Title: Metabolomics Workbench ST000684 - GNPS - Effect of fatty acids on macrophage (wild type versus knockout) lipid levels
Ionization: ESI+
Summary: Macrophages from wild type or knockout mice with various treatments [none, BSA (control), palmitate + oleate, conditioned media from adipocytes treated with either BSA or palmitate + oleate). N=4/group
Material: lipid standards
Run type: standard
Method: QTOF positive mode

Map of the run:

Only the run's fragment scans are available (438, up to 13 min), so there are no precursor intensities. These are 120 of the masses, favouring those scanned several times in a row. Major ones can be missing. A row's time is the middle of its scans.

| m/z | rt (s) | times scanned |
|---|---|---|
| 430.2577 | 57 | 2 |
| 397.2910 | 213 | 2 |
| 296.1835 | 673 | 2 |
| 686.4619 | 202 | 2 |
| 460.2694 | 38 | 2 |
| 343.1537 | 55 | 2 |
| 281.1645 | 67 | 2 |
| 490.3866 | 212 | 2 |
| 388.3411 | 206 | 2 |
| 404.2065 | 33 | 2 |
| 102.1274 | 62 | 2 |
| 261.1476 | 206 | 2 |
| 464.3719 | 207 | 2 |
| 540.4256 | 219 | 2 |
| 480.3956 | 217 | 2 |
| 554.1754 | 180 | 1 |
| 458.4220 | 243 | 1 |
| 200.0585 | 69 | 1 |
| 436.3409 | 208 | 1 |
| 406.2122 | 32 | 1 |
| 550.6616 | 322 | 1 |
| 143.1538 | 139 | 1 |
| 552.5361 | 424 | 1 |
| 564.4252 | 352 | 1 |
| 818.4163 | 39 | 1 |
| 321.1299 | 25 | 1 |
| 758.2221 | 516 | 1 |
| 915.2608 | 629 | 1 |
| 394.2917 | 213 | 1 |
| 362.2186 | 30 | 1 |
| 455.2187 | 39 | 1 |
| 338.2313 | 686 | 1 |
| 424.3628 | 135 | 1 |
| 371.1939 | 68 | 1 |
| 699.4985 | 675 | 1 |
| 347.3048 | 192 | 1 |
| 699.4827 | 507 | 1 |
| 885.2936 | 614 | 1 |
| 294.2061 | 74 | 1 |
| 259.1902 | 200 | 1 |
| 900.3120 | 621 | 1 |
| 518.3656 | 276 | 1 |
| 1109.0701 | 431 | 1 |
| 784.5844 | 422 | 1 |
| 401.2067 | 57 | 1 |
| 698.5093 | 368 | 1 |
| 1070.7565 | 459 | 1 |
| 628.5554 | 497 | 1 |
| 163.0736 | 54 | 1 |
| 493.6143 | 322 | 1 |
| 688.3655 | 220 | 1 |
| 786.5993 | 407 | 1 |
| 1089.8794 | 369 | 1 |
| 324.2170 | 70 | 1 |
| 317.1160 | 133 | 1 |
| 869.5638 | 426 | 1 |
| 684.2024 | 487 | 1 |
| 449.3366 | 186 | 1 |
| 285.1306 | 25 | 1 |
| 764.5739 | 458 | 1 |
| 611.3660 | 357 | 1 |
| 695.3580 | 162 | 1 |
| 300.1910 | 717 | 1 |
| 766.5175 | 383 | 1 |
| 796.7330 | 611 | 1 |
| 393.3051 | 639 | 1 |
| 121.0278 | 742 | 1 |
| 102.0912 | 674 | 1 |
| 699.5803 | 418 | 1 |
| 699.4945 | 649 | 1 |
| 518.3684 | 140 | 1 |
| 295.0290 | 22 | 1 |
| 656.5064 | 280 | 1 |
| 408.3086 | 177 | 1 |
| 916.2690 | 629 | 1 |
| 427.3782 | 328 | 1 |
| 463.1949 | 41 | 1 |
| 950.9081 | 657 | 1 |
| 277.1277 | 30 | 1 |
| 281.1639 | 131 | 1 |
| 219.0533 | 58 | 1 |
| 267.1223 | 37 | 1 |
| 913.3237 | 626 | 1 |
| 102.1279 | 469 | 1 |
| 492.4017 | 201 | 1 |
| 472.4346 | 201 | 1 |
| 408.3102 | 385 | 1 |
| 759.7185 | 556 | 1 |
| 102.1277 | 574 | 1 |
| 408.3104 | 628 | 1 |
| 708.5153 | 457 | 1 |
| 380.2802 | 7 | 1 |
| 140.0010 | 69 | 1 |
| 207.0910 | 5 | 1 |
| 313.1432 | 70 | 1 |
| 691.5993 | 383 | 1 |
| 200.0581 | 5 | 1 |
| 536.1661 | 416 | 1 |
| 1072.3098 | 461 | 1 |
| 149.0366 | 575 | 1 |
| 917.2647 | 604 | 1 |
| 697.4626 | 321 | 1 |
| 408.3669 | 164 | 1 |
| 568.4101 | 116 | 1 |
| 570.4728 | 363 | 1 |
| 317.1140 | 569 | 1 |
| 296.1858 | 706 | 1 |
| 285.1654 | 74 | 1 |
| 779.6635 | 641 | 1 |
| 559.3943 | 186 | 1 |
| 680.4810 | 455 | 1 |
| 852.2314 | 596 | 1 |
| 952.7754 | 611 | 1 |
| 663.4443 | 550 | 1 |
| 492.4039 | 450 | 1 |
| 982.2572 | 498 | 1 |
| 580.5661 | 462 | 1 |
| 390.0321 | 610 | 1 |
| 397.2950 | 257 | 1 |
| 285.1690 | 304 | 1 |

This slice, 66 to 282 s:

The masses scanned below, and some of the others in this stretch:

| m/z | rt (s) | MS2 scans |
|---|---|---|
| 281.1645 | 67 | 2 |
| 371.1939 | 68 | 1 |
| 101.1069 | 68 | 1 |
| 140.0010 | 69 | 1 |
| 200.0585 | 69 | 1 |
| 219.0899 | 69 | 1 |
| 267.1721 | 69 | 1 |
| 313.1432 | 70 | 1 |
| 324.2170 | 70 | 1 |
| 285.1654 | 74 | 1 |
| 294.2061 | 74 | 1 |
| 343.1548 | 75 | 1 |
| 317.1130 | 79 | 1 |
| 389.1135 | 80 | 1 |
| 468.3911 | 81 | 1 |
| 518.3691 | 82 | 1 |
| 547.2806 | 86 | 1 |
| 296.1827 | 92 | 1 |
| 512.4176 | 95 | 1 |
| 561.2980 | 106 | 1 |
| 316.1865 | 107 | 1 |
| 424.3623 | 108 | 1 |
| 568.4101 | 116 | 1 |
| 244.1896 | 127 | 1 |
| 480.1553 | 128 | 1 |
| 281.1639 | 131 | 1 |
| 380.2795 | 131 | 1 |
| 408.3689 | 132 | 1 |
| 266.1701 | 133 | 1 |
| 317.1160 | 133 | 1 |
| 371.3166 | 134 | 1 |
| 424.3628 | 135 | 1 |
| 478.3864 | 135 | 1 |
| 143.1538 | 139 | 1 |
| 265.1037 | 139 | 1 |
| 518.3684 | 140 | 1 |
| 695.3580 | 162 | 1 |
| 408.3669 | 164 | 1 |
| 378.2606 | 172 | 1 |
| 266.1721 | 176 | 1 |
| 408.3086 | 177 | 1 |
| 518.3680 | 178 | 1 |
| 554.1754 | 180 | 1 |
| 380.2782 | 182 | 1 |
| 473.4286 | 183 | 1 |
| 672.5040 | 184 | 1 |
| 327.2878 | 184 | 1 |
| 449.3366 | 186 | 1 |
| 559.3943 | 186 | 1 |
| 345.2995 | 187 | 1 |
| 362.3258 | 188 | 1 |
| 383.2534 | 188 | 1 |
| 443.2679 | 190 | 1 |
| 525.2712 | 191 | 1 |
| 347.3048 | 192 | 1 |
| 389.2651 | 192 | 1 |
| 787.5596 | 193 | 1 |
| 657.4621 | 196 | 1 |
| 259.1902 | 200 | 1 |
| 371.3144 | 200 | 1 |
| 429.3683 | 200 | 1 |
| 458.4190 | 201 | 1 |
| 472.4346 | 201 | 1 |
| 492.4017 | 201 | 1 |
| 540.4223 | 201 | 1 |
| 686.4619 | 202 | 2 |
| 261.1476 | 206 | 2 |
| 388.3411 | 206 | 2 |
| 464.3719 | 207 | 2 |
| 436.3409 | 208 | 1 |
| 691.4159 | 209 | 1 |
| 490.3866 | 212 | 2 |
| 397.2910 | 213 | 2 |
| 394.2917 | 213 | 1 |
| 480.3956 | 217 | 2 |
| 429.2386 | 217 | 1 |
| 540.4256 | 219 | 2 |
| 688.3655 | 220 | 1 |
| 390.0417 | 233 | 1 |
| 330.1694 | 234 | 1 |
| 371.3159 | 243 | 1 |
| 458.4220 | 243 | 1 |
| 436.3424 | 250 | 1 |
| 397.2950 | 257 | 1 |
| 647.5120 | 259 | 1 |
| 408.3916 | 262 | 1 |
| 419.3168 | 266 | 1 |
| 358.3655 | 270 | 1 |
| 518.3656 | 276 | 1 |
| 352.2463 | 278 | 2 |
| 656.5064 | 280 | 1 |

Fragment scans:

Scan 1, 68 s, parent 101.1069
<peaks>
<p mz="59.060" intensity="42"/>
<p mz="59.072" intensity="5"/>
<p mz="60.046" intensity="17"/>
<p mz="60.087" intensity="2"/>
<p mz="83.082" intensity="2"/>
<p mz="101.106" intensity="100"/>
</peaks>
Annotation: Ion formula probably C5H13N2+. The call may need more than this one scan. (p = 0.65).
Fragment ions: 59.060 = C2H7N2+ (loss of C3H6); 101.106 = C5H13N2+ (precursor)

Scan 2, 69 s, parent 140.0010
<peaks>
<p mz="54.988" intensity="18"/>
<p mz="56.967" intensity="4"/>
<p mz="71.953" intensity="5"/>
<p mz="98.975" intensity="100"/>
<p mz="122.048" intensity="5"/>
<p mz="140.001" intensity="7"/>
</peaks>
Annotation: Reads as inorganic or metal-containing ion. (p = 0.80)

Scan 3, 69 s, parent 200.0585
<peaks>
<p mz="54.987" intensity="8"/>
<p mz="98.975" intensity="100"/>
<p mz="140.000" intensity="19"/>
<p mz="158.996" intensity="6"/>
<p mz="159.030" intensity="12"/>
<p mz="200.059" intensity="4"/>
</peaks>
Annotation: Likely calcium adduct ion: CaC7H14NO3+. (p = 0.58)

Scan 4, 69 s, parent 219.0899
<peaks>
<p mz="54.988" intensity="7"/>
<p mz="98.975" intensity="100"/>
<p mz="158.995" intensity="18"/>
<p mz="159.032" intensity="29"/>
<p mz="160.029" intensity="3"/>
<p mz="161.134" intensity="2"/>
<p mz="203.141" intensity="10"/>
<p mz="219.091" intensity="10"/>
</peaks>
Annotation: Reads as metal adduct ion. (p = 0.71)

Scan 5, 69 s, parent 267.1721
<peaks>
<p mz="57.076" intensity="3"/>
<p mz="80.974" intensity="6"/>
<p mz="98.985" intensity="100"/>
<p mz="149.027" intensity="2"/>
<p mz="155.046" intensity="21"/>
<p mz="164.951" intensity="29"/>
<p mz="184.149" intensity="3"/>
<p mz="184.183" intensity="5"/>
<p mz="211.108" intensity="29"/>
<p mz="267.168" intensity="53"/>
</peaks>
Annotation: Neutral losses: C4H8 to 211.108. Tentative formulas, best first: C12H28O4P+ 0.54. If right, neutral C12H27O4P, [M+H]+. Under C12H28O4P+: assigned ions: 211.108 C8H20O4P+, 155.046 C4H12O4P+, 98.985 H4O4P+, 80.974 H2O3P+. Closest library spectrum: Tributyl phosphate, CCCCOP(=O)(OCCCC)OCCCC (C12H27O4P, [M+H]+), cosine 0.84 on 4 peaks; too weak to name it.

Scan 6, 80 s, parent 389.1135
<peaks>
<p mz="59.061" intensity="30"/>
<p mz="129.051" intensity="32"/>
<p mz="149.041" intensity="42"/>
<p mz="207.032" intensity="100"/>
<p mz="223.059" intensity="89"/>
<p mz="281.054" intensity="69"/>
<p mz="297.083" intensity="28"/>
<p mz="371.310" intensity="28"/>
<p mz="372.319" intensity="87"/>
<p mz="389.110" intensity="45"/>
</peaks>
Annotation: Reads as siloxane background ion. A better scan would help confirm this. (p = 0.90)

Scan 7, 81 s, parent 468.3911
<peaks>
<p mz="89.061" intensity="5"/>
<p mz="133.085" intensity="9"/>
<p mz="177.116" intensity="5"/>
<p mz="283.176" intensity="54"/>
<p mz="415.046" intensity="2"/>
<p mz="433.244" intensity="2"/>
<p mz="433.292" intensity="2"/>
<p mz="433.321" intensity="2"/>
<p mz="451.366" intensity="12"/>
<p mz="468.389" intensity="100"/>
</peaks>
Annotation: Ion C24H54NO7+, likely [M+NH4]+ of C24H50O7; structure open. (p = 0.90). Class: Organooxygen compounds. A better scan would help confirm this.
Chance of each structure for C24H50O7 [M+NH4]+: Hexaethylene glycol monododecyl ether, CCCCCCCCCCCCOCCOCCOCCOCCOCCOCCO, p=28%; CCCCCCCCCCC(C)OCCOCCOCCOCCOCCOCCO (in silico), p=6%; none of these, p=66%
Fragment ions: 283.176 = C12H27O7+ (loss of C12H27N); 451.366 = C24H51O7+ (loss of NH3); 468.389 = C24H54NO7+ (precursor)

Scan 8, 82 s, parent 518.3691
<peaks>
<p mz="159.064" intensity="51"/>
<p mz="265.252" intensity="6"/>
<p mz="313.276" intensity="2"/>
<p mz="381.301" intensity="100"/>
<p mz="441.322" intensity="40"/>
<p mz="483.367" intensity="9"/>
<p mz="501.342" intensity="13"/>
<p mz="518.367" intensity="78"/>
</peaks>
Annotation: [M+NH4]+ of C27H48O8; a weak lead is 2,3-diacetyloxypropyl 12-acetyloxyoctadecanoate, CCCCCCC(CCCCCCCCCCC(=O)OCC(COC(C)=O)OC(C)=O)OC(C)=O or something close to it. (p = 0.52).
Chance of each structure for C27H48O8 [M+NH4]+: 2,3-diacetyloxypropyl 12-acetyloxyoctadecanoate, CCCCCCC(CCCCCCCCCCC(=O)OCC(COC(C)=O)OC(C)=O)OC(C)=O, p=39%; 1,3-diacetyloxypropan-2-yl 12-acetyloxyoctadecanoate, CCCCCCC(CCCCCCCCCCC(=O)OC(COC(C)=O)COC(C)=O)OC(C)=O, p=7%; 2,3-diacetyloxypropyl 10-acetyloxyoctadecanoate, CCCCCCCCC(CCCCCCCCC(=O)OCC(COC(C)=O)OC(C)=O)OC(C)=O, p=4%; none of these, p=50%
Fragment ions: 159.064 = C7H11O4+; 265.252 = C18H33O+; 381.301 = C23H41O4+ (loss of C4H11NO4); 441.322 = C25H45O6+ (loss of C2H7NO2); 501.342 = C27H49O8+ (loss of NH3); 518.367 = C27H52NO8+ (precursor)

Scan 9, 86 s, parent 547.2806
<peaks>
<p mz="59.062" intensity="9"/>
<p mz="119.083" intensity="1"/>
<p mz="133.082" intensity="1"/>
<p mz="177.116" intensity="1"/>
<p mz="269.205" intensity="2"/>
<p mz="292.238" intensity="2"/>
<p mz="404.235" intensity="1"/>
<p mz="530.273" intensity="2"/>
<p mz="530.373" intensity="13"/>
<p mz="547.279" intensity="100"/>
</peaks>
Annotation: Ion formula probably C28H45NaO7P+. Another ion of the same compound would help confirm this.

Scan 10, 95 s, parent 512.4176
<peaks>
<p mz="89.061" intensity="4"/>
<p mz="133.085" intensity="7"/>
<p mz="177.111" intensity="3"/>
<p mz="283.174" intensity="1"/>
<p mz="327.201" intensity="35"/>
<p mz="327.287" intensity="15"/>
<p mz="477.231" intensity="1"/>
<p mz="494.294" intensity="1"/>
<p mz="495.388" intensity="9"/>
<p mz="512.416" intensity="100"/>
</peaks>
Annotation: Ion C26H58NO8+, likely [M+NH4]+ of C26H54O8; structure open. (p = 0.95). Class: Organooxygen compounds.
Chance of each structure for C26H54O8 [M+NH4]+: Dodecylheptaglycol, CCCCCCCCCCCCOCCOCCOCCOCCOCCOCCOCCO, p=18%; CCCCCCCCCCC(C)OCCOCCOCCOCCOCCOCCOCCO (in silico), p=7%; CCCCCCCC(CCCC)OCCOCCOCCOCCOCCOCCOCCO, p=6%; none of these, p=69%
Fragment ions: 89.061 = C4H9O2+; 133.085 = C6H13O3+; 177.111 = C8H17O4+; 327.201 = C14H31O8+ (loss of C12H27N); 495.388 = C26H55O8+ (loss of NH3); 512.416 = C26H58NO8+ (precursor)

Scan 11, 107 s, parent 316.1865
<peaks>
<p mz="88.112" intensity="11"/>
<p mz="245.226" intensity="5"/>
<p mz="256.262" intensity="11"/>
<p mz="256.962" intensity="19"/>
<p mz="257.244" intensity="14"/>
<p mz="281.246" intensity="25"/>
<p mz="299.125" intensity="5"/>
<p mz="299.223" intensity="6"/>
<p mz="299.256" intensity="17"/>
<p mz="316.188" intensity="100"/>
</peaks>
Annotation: By mass alone: 88.112 C5H14N+. No formula scored well. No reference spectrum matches.

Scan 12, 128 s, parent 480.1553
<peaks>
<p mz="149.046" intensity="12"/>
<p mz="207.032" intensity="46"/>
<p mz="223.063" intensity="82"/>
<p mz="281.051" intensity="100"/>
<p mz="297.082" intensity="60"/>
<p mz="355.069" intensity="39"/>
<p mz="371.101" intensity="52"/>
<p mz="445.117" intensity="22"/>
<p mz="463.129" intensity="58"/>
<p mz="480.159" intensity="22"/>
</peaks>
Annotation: Neutral losses: NH3 to 463.129, H2O + NH3 to 445.117. No formula scored well. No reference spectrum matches.

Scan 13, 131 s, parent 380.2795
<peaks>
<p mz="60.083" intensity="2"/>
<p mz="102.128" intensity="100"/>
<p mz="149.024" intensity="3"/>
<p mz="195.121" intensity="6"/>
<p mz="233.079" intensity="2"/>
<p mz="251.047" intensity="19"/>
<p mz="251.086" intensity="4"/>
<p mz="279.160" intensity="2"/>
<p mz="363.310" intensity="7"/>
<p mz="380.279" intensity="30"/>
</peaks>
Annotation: By mass alone: 102.128 C6H16N+. Tentative formulas, best first: C22H38NO4+ 0.34. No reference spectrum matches.

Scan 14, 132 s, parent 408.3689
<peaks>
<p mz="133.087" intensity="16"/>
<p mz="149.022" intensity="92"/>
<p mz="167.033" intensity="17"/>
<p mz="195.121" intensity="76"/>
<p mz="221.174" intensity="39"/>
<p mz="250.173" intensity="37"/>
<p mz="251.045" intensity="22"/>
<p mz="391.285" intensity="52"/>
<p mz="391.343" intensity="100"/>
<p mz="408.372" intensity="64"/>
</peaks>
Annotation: Neutral losses: NH3 to 391.343. No formula scored well. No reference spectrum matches.

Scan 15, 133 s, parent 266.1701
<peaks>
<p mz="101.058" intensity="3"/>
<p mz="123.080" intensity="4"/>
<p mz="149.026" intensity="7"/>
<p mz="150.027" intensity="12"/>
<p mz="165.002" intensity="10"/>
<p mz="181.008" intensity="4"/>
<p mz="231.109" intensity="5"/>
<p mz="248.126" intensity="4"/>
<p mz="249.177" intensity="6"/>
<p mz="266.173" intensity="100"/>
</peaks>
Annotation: No formula scored well. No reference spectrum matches.

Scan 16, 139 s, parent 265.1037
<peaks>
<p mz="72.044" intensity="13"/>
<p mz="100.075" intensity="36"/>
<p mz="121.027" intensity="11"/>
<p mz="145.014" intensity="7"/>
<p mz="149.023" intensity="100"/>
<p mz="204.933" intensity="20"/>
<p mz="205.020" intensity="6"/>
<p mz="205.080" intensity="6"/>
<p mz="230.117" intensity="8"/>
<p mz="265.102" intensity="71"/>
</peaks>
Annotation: By mass alone: 145.014 C5H5O5+, 72.044 C3H6NO+. No formula scored well. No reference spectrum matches.

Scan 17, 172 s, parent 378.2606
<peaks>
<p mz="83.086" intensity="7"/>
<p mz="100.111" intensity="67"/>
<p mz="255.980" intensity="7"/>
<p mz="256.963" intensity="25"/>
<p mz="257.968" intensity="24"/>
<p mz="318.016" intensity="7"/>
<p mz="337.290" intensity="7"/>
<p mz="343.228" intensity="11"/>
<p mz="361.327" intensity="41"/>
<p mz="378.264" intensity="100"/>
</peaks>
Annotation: By mass alone: 100.111 C6H14N+, 83.086 C6H11+. No formula scored well. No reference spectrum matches.

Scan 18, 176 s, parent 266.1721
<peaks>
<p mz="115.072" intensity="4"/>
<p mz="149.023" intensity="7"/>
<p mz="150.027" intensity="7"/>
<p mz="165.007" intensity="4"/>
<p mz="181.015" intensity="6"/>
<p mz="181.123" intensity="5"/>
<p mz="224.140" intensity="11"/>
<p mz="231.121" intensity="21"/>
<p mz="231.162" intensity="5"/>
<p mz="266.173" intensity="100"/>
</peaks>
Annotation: The ion is C13H25NNaO3+. Another ion of the same compound would help confirm this.

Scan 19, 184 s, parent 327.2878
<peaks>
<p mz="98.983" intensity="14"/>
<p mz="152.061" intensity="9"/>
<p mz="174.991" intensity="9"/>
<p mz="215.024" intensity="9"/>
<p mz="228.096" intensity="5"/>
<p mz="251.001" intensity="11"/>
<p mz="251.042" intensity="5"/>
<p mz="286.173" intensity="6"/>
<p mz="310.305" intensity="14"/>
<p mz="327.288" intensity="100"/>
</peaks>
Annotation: No formula scored well. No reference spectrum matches.

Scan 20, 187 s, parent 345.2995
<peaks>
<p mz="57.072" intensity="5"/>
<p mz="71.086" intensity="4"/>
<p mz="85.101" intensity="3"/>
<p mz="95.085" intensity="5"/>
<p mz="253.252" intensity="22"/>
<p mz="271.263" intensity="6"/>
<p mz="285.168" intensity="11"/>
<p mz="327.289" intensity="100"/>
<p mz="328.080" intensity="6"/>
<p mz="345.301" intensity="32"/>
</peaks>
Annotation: The ion is C20H41O4+. (p = 1.00). Class: Glycerolipids.
Fragment ions: 71.086 = C5H11+; 95.085 = C7H11+; 253.252 = C17H33O+ (loss of C3H8O3); 271.263 = C17H35O2+ (loss of C3H6O2); 327.289 = C20H39O3+ (loss of H2O); 345.301 = C20H41O4+ (precursor)

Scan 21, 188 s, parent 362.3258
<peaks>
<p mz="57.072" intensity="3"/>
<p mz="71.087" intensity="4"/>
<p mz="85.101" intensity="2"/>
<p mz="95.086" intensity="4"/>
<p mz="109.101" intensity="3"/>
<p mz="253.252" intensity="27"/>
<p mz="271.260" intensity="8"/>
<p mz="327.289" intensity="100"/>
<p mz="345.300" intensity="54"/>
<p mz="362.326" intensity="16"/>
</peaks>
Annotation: Probably MG 17:0, C20H40O4, as [M+NH4]+. (p = 0.83).
Fragment ions: 253.252 = C17H33O+; 327.289 = C20H39O3+ (loss of H2O + NH3); 345.300 = C20H41O4+ (loss of NH3); 362.326 = C20H44NO4+ (precursor)

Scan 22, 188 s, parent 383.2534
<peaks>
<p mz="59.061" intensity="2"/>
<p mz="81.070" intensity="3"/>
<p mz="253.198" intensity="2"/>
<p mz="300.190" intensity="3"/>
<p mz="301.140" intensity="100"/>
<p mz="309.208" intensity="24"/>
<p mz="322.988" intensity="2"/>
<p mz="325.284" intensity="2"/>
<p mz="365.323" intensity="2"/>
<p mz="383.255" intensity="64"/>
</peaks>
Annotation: Appears at about the same time as scan 21, and together they fit one molecule, C20H40O4, as [M+NH4]+ there and [M+K]+ here. So this ion is probably C20H40KO4+.

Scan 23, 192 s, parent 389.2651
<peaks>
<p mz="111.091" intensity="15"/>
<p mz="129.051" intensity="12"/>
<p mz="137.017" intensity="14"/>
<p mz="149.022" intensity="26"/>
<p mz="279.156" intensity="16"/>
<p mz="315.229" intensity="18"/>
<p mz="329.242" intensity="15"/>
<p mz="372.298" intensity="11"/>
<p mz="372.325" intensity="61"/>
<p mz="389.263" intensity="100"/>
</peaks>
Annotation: Appears at about the same time as scan 21, and the two masses fit one molecule, C20H40O4, as [M+NH4]+ there and [M+2Na-H]+ here. Going by this scan only: Neutral losses: C2H4O2 to 329.242. By mass alone: 111.091 C6H11N2+. No formula scored well. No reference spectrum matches.

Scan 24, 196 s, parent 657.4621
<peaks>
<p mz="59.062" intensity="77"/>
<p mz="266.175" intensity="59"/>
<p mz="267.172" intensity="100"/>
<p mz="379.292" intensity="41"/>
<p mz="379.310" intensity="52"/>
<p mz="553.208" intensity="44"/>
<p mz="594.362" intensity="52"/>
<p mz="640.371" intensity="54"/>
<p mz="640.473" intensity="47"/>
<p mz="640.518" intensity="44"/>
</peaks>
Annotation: No formula scored well. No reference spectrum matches.

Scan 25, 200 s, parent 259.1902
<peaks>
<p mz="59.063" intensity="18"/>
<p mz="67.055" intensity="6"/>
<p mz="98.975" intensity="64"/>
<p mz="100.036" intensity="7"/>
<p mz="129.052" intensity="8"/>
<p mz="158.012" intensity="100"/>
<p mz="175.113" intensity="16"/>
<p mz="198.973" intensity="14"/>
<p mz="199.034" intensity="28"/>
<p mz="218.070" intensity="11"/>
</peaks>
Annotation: Ion formula probably C14H27O4+. The call may need more than this one scan. Some main peaks are unassigned, so the spectrum may be mixed.

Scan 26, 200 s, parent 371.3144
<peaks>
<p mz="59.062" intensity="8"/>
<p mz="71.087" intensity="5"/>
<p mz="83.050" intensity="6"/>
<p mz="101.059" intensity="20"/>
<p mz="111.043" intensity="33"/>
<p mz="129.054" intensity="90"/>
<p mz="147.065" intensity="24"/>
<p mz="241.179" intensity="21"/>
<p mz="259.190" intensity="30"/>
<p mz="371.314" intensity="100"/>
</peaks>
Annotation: The ion is C22H43O4+. (p = 1.00). Class: Fatty Acyls.
Fragment ions: 83.050 = C5H7O+; 101.059 = C5H9O2+; 111.043 = C6H7O2+; 129.054 = C6H9O3+; 147.065 = C6H11O4+; 241.179 = C14H25O3+ (loss of C8H18O); 259.190 = C14H27O4+ (loss of C8H16); 371.314 = C22H43O4+ (precursor)

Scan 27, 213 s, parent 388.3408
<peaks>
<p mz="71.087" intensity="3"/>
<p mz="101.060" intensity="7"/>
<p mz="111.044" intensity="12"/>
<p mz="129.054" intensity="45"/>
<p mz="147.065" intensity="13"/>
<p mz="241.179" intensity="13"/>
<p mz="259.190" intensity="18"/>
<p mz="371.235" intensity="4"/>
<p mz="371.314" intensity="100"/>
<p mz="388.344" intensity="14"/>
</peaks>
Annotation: [M+NH4]+ of C22H42O4, probably Di(2-ethylhexyl) adipate, CCCCC(CC)COC(=O)CCCCC(=O)OCC(CC)CCCC. (p = 0.85). Class: Fatty Acyls.
Chance of each structure for C22H42O4 [M+NH4]+: Di(2-ethylhexyl) adipate, CCCCC(CC)COC(=O)CCCCC(=O)OCC(CC)CCCC, p=85%; Dioctyl adipate, CCCCCCCCOC(=O)CCCCC(=O)OCCCCCCCC, p=7%; none of these, p=8%
Fragment ions: 101.060 = C5H9O2+; 111.044 = C6H7O2+; 129.054 = C6H9O3+; 147.065 = C6H11O4+; 259.190 = C14H27O4+ (*OC(=O)CCCCC(=O)OCC(CC)CCCC); 371.314 = C22H43O4+ (loss of NH3); 388.344 = C22H46NO4+ (precursor)

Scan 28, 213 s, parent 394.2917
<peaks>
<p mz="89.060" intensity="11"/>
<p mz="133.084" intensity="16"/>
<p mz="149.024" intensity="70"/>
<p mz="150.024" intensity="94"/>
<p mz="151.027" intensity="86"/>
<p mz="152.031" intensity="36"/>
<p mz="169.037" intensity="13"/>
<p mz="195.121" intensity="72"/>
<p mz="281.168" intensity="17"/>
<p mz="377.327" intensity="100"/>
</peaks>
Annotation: By mass alone: 89.060 C4H9O2+. No formula scored well. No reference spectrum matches.

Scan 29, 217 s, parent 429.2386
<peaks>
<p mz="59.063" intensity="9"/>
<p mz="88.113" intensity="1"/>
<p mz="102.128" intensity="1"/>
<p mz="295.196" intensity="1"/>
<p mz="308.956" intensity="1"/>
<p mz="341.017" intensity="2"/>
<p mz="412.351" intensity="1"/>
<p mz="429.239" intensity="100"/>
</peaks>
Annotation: By mass alone: 102.128 C6H16N+, 88.113 C5H14N+. No formula scored well. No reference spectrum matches.

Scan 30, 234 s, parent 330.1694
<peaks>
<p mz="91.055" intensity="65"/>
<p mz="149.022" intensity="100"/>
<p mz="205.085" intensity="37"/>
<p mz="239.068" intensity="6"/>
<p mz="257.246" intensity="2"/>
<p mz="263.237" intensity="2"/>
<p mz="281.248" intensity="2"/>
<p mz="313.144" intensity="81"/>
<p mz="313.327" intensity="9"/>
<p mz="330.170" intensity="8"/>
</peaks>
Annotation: Neutral losses: NH3 to 313.144. By mass alone: 91.055 C7H7+. No formula scored well. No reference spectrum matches.

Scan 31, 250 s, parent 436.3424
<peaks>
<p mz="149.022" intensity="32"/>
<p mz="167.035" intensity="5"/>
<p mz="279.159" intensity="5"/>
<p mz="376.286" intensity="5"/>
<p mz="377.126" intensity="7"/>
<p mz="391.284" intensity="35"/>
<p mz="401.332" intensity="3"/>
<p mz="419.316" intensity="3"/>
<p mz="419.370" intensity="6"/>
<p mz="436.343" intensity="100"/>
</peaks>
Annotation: Ion C26H46NO4+, likely [M+NH4]+ of C26H42O4; structure open. (p = 0.91). Class: Benzene and substituted derivatives.
Fragment ions: 149.022 = C8H5O3+; 279.159 = C16H23O4+ (loss of C10H23N); 376.286 = C23H38NO3+ (loss of C3H8O); 391.284 = C24H39O4+ (loss of C2H7N); 419.316 = C26H43O4+ (loss of NH3); 436.343 = C26H46NO4+ (precursor)

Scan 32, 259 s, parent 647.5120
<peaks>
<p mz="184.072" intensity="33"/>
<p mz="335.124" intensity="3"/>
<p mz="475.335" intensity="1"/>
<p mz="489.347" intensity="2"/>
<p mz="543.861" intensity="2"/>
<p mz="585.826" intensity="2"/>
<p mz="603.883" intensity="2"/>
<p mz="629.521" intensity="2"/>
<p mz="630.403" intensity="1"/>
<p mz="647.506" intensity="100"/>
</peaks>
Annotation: Level 3: SM 30:1;O2 | C35H71N2O6P | [M+H]+.
Fragment ions: 489.347 = C25H50N2O5P+ (loss of C10H22O); 647.506 = C35H72N2O6P+ (precursor)

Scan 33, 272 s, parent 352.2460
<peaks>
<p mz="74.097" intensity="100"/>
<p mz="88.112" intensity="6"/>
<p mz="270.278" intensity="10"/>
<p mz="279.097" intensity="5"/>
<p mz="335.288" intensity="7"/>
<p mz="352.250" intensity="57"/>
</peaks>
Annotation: Ion formula probably C20H34NO4+. A better scan would help confirm this. (p = 0.82).
Fragment ions: 74.097 = C4H12N+; 88.112 = C5H14N+; 352.250 = C20H34NO4+ (precursor)

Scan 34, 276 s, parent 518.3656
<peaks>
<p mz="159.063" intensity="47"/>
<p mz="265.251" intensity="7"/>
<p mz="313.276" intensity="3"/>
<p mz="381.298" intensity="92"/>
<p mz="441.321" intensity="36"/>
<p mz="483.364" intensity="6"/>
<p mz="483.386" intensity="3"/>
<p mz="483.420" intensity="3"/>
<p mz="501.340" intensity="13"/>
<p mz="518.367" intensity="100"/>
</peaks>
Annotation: [M+NH4]+ of C27H48O8; a weak lead is 2,3-diacetyloxypropyl 12-acetyloxyoctadecanoate, CCCCCCC(CCCCCCCCCCC(=O)OCC(COC(C)=O)OC(C)=O)OC(C)=O or something close to it. (p = 0.52).
Chance of each structure for C27H48O8 [M+NH4]+: 2,3-diacetyloxypropyl 12-acetyloxyoctadecanoate, CCCCCCC(CCCCCCCCCCC(=O)OCC(COC(C)=O)OC(C)=O)OC(C)=O, p=39%; 1,3-diacetyloxypropan-2-yl 12-acetyloxyoctadecanoate, CCCCCCC(CCCCCCCCCCC(=O)OC(COC(C)=O)COC(C)=O)OC(C)=O, p=7%; 2,3-diacetyloxypropyl 10-acetyloxyoctadecanoate, CCCCCCCCC(CCCCCCCCC(=O)OCC(COC(C)=O)OC(C)=O)OC(C)=O, p=4%; none of these, p=50%
Fragment ions: 265.251 = C18H33O+; 381.298 = C23H41O4+ (loss of C4H11NO4); 441.321 = C25H45O6+ (loss of C2H7NO2); 501.340 = C27H49O8+ (loss of NH3); 518.367 = C27H52NO8+ (precursor)

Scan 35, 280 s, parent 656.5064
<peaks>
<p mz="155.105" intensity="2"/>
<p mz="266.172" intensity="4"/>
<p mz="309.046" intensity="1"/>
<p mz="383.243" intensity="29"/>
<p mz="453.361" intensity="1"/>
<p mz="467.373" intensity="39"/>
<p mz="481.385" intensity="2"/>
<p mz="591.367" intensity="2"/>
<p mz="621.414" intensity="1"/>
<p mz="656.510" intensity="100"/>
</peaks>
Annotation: Ion formula probably C37H70NO8+.
Fragment ions: 383.243 = C21H35O6+; 467.373 = C28H51O5+ (loss of C9H19NO3); 481.385 = C29H53O5+ (loss of C8H17NO3); 656.510 = C37H70NO8+ (precursor)

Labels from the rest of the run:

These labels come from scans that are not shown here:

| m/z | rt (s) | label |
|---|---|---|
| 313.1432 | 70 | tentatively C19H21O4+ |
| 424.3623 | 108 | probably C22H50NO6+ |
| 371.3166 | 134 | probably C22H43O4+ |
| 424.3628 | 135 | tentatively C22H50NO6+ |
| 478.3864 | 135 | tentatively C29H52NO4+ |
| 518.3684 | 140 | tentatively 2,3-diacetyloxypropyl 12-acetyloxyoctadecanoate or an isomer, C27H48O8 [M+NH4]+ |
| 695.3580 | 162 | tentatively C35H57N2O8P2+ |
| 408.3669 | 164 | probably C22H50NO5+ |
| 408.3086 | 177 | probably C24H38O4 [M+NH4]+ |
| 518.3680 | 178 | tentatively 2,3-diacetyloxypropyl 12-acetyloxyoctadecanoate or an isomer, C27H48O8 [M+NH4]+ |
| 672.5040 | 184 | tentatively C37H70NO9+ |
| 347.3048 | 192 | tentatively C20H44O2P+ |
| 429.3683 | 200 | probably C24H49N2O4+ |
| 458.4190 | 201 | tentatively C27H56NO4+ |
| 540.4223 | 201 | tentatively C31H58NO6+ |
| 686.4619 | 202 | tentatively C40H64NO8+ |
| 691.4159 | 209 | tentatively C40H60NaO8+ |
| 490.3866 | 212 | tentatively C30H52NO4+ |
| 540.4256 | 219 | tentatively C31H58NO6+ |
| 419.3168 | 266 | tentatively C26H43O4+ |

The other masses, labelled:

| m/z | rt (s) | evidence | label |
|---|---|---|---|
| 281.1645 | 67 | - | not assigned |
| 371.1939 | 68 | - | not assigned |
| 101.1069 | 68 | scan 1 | tentatively C5H13N2+ |
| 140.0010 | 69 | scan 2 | probably an inorganic or metal-containing ion |
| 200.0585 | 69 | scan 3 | probably a calcium adduct ion |
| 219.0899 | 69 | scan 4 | probably a metal adduct ion |
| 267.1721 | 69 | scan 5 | not assigned |
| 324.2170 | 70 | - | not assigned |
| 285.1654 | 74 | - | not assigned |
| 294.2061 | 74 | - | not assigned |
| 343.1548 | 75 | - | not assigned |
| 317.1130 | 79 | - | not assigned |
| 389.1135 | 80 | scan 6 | probably a siloxane background ion |
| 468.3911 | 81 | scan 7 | probably C24H50O7 [M+NH4]+ |
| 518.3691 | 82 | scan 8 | tentatively 2,3-diacetyloxypropyl 12-acetyloxyoctadecanoate or an isomer, C27H48O8 [M+NH4]+ |
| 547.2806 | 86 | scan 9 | tentatively C28H45NaO7P+ |
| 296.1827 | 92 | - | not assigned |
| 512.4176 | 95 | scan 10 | probably C26H54O8 [M+NH4]+ |
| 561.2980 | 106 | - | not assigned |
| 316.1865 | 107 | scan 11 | not assigned |
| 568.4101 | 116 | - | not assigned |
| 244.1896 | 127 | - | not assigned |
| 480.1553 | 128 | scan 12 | not assigned |
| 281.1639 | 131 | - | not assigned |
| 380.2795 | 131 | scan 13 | not assigned |
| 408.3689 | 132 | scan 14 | not assigned |
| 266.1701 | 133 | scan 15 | not assigned |
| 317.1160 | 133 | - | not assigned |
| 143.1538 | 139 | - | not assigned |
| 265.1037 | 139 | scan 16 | not assigned |
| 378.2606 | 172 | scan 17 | not assigned |
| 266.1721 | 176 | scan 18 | probably C13H25NNaO3+ |
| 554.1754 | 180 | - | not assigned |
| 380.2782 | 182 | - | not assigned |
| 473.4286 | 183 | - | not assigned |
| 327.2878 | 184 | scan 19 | not assigned |
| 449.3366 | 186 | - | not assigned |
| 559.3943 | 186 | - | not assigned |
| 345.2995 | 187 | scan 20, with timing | probably [M+H]+ of the molecule that gives 362.3258 (likely MG 17:0) |
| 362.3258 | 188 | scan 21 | likely MG 17:0, C20H40O4 [M+NH4]+ |
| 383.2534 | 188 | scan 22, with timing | probably [M+K]+ of the molecule that gives 362.3258 (likely MG 17:0) |
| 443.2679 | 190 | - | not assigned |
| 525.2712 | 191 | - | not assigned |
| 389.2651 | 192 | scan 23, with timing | probably [M+2Na-H]+ of the molecule that gives 362.3258 (likely MG 17:0) |
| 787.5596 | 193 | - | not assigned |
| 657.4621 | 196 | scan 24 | not assigned |
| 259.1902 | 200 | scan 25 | tentatively C14H27O4+ (the spectrum may be mixed) |
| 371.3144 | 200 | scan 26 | C22H43O4+ |
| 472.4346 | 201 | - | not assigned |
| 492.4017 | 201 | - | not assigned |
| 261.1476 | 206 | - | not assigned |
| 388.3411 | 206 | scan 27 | likely Di(2-ethylhexyl) adipate, C22H42O4 [M+NH4]+, usually a lab contaminant |
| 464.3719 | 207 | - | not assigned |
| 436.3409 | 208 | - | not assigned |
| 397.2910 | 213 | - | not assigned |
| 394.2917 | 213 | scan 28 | not assigned |
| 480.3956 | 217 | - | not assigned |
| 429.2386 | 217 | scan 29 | not assigned |
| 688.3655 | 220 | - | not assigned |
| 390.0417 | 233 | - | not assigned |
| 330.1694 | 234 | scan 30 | not assigned |
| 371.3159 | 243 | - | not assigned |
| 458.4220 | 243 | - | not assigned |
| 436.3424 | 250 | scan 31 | probably C26H42O4 [M+NH4]+ |
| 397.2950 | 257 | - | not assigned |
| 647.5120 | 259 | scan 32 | SM 30:1;O2, C35H71N2O6P [M+H]+ |
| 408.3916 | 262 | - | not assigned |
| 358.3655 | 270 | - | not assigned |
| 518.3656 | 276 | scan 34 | tentatively 2,3-diacetyloxypropyl 12-acetyloxyoctadecanoate or an isomer, C27H48O8 [M+NH4]+ |
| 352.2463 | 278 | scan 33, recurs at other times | tentatively C20H34NO4+ (perhaps background, or a peak's tail) |
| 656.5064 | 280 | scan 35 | tentatively C37H70NO8+ |

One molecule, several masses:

- At 188 s, 4 masses probably come from one molecule, likely MG 17:0 (C20H40O4): 362.3258 [M+NH4]+, 345.2995 [M+H]+, 383.2534 [M+K]+ and 389.2651 [M+2Na-H]+.